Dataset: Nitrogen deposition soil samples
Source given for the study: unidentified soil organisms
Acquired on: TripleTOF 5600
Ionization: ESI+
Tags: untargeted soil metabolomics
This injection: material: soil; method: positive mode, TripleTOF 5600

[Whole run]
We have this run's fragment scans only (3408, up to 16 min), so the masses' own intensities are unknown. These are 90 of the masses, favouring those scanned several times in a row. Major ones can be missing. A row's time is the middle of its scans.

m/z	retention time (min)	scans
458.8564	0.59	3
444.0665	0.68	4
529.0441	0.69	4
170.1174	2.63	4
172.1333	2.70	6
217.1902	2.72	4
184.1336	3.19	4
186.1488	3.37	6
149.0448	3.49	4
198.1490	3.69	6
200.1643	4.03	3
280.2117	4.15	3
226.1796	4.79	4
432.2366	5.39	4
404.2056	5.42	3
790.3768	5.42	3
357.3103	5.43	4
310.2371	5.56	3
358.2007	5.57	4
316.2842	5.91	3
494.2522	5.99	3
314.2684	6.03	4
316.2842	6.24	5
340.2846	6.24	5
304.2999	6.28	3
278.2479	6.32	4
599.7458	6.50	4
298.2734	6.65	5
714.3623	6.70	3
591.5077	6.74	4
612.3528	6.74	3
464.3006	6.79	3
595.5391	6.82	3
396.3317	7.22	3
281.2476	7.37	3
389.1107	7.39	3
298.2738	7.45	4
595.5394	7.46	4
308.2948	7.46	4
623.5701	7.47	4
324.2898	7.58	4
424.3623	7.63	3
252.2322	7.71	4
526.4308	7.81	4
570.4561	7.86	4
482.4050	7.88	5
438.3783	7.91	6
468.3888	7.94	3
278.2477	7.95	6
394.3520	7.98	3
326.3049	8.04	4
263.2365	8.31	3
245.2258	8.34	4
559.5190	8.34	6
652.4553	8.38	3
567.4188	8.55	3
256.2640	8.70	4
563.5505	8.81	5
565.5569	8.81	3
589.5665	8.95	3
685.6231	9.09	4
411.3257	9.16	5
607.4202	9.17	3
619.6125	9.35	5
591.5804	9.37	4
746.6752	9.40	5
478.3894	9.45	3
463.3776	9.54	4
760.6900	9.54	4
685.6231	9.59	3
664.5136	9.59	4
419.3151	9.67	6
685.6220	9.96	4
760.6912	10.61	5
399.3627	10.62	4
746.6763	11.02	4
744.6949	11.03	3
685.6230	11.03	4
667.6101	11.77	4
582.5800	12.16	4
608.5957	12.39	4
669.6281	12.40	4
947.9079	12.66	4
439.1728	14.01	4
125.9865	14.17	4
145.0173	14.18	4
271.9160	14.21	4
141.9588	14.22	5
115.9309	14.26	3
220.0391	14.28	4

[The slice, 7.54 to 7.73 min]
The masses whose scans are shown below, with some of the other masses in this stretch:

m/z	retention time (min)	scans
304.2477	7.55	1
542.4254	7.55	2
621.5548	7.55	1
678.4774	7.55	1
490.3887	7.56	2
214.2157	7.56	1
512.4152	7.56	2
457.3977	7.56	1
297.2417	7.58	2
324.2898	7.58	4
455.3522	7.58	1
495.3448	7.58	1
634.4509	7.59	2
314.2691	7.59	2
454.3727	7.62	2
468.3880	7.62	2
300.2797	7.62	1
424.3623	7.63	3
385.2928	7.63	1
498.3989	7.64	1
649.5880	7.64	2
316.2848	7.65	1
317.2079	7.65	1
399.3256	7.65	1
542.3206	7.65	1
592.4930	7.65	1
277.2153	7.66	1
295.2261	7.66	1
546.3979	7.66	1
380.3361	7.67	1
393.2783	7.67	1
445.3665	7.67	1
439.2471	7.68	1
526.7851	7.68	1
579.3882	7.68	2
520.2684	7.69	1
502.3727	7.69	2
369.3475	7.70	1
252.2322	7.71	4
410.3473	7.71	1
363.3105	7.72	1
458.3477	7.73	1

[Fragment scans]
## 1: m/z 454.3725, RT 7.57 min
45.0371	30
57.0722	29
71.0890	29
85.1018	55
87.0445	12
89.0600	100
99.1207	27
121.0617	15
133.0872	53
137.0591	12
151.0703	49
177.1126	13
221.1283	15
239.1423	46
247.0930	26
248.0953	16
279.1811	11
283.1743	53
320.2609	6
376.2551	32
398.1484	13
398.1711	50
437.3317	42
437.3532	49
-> Ion C23H52NO7+, likely [M+NH4]+ of C23H48O7; structure open.

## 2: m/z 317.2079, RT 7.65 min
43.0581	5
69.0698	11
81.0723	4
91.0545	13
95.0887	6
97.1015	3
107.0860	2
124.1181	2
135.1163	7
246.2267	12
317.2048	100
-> Fragments with one fitting formula: 135.1163 C10H15+, 107.0860 C8H11+, 97.1015 C7H13+, 91.0545 C7H7+, 69.0698 C5H9+. Often a marker: 91.0545 (benzyl or tropylium); isomers are possible.

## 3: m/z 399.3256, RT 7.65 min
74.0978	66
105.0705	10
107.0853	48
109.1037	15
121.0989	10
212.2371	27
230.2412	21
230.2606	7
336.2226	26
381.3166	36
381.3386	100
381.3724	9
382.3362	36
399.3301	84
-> Neutral losses: H2O to 381.3166. Fragments with one fitting formula: 107.0853 C8H11+, 105.0705 C8H9+.

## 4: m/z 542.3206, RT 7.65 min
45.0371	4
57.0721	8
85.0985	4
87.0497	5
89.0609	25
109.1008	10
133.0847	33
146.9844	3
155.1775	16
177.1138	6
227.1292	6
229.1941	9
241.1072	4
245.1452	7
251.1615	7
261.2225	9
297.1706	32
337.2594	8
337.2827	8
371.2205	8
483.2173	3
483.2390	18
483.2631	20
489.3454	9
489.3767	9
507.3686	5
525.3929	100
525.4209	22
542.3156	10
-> Best ion formula, uncertain: C26H50NNaO7P+. A better scan would help confirm this.

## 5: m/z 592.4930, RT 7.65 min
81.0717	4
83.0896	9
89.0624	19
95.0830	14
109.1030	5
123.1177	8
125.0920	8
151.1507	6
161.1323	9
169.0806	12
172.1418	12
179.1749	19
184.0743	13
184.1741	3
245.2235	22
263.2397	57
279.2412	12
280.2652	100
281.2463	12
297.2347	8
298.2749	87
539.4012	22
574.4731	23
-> Best ion formula, uncertain: C36H66NO5+.
Assigned peaks: 123.1177 C9H15+; 161.1323 C12H17+; 280.2652 C18H34NO+; 281.2463 C18H33O2+; 298.2749 C18H36NO2+

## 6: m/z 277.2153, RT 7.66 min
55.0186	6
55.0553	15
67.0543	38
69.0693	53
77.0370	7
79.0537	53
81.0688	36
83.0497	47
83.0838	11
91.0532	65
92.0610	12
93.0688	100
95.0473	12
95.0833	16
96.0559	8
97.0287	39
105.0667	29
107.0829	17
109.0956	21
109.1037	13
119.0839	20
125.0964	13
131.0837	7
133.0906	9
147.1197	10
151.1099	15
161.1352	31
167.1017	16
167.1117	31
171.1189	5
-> Composition C18H29O2+; not identified further. A better scan would help confirm this.

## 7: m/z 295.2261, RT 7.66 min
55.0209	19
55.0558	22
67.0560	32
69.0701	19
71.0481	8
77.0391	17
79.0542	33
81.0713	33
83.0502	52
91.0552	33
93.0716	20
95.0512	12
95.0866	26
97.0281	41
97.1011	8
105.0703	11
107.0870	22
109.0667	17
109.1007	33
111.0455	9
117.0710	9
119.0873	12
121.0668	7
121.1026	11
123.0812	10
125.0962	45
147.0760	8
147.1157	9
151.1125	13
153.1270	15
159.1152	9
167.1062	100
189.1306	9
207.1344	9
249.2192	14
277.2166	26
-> Ion C18H31O3+, likely [M+H]+ of C18H30O3; structure open.
Assigned peaks: 69.0701 C5H9+; 77.0391 C6H5+; 79.0542 C6H7+; 83.0502 C5H7O+; 91.0552 C7H7+; 95.0866 C7H11+; 97.0281 C5H5O2+; 97.1011 C7H13+; 105.0703 C8H9+; 109.1007 C8H13+; 117.0710 C9H9+; 123.0812 C8H11O+; 125.0962 C8H13O+; 151.1125 C10H15O+; 153.1270 C10H17O+; 167.1062 C10H15O2+; 277.2166 C18H29O2+

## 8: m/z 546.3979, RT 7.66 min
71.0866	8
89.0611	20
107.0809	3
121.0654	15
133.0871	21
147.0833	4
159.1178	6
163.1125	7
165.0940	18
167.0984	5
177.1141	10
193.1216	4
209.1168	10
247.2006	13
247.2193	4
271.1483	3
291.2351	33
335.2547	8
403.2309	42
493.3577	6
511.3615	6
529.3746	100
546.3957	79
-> Neutral losses: NH3 to 529.3746. Fragments with one fitting formula: 163.1125 C11H15O+, 159.1178 C12H15+, 133.0871 C6H13O3+, 121.0654 C8H9O+, 71.0866 C5H11+. Often a marker: 133.0871 (polyethylene glycol unit); isomers are possible.

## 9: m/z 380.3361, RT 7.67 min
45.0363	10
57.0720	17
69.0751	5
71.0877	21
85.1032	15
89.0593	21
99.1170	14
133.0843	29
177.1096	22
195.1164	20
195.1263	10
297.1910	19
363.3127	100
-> Composition C20H46NO5+; not identified further. A better scan would help confirm this.

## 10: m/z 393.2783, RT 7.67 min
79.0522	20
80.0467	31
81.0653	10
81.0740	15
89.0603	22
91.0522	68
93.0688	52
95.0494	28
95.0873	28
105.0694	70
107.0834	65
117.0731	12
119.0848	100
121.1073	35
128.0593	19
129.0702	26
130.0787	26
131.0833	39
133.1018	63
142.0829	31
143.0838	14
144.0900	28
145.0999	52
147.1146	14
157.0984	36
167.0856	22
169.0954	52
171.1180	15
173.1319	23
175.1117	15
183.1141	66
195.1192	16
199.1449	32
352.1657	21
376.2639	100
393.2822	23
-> Fragments with one fitting formula: 171.1180 C13H15+, 133.1018 C10H13+, 129.0702 C10H9+, 105.0694 C8H9+, 89.0603 C4H9O2+. Often a marker: 89.0603 (polyethylene glycol unit); isomers are possible.

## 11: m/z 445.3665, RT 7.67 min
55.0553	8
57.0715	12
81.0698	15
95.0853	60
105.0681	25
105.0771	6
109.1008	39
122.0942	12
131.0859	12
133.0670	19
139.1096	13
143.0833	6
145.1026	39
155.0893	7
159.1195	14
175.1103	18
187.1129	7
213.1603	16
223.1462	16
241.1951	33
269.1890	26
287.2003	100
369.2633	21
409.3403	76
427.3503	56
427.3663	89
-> Best ion formula, uncertain: C29H49O3+.

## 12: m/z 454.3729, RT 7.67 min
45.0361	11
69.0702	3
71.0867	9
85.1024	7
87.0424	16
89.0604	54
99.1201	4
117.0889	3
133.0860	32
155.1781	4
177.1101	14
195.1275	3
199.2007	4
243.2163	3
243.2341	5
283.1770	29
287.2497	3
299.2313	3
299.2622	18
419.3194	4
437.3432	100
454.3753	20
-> Composition C23H52NO7+; not identified further. A better scan would help confirm this.

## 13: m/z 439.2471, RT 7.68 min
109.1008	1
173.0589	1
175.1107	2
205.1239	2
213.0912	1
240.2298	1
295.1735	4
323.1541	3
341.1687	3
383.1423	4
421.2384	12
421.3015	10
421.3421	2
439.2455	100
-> Neutral losses: H2O to 421.2384. Fragments with one fitting formula: 109.1008 C8H13+.

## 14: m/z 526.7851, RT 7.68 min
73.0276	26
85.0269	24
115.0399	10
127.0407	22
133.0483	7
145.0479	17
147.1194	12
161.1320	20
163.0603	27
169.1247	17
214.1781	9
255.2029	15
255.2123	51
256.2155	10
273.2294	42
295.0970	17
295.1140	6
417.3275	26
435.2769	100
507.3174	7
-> Fragments with one fitting formula: 115.0399 C5H7O3+, 73.0276 C3H5O2+.

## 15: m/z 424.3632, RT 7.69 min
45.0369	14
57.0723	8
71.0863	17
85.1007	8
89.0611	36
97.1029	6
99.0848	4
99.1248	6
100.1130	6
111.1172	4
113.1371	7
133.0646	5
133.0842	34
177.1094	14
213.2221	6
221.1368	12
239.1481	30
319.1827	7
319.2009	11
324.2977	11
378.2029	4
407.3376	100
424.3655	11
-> [M+NH4]+ of C22H46O6; a weak lead is Laureth-5, CCCCCCCCCCCCOCCOCCOCCOCCOCCO or something close to it. A better scan would help confirm this.
Assigned peaks: 71.0863 C5H11+; 85.1007 C6H13+; 111.1172 C8H15+; 133.0646 C9H9O+; 213.2221 C14H29O+; 239.1481 C10H23O6+; 407.3376 C22H47O6+; 424.3655 C22H50NO6+ (precursor)

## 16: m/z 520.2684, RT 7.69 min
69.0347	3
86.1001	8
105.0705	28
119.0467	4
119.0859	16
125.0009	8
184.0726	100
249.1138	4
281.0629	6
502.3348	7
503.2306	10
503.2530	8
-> Fragments with one fitting formula: 119.0859 C9H11+, 105.0705 C8H9+.

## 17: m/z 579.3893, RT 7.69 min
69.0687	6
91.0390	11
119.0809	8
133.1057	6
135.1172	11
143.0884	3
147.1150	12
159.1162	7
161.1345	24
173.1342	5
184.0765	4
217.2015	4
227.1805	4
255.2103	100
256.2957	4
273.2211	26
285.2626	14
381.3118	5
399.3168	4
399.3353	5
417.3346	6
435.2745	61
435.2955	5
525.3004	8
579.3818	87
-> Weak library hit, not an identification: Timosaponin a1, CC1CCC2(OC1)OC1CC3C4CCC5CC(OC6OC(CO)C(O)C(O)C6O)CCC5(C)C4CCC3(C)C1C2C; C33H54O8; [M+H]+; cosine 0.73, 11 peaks. Fragments with one fitting formula: 135.1172 C10H15+, 119.0809 C4H11N2O2+, 91.0390 C3H7O3+.

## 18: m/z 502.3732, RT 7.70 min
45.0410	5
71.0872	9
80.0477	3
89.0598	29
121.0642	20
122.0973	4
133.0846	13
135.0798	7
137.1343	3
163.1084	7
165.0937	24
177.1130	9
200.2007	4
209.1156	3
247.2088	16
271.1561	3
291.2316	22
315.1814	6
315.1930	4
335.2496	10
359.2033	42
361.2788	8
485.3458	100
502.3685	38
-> Ion C27H52NO7+, likely [M+NH4]+ of C27H48O7; structure open. A better scan would help confirm this.
Assigned peaks: 121.0642 C8H9O+; 135.0798 C9H11O+; 315.1814 C16H27O6+; 485.3458 C27H49O7+
Ranked candidates for C27H48O7 [M+NH4]+: CCCCCCC(C)(C)c1ccc(OCCOCCOCCOCCOCCOCCO)cc1, p=0.19; CCCCCCCCCc1ccc(OCCOCCOCCOCCOCCOCCO)cc1, p=0.12; something else, p=0.69

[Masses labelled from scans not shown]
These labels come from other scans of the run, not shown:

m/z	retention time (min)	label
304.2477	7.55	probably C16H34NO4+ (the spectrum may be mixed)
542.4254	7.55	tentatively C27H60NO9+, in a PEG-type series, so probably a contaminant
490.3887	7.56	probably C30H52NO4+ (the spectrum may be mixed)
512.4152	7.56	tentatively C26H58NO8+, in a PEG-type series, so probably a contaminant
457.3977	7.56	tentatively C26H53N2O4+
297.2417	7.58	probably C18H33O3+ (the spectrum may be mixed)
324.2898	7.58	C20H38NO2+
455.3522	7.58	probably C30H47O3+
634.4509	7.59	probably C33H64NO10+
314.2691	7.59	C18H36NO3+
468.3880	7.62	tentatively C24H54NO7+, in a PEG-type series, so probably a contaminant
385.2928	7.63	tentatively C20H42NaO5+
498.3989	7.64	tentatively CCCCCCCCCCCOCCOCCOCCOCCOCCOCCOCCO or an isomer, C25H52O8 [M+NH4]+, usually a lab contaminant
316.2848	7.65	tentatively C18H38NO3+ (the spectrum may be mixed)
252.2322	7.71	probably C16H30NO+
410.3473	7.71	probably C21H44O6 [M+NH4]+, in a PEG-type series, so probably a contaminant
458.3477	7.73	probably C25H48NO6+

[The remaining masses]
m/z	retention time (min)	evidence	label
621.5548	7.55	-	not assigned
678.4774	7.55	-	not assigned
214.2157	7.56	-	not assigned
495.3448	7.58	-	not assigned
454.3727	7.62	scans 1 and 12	probably C23H48O7 [M+NH4]+, in a PEG-type series, so probably a contaminant
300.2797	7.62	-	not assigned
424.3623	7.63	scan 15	tentatively Laureth-5 or an isomer, C22H46O6 [M+NH4]+, usually a lab contaminant
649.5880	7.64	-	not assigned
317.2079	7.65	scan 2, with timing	probably [M+Na]+ of the molecule that gives 295.2261 (C18H30O3)
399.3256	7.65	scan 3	not assigned
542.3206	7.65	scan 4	tentatively C26H50NNaO7P+
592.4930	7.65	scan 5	tentatively C36H66NO5+
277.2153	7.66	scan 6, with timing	probably [M+H-H2O]+ of the molecule that gives 295.2261 (C18H30O3)
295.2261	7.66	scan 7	probably C18H30O3 [M+H]+
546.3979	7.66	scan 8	not assigned
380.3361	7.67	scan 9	probably C20H46NO5+
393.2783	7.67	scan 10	not assigned
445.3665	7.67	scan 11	tentatively C29H49O3+
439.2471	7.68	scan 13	not assigned
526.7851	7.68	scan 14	not assigned
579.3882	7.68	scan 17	not assigned
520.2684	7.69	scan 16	not assigned
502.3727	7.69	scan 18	probably C27H48O7 [M+NH4]+
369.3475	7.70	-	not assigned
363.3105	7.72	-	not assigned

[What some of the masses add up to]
- At 7.66 min, 3 masses probably come from one molecule, C18H30O3: 295.2261 [M+H]+, 317.2079 [M+Na]+ and 277.2153 [M+H-H2O]+.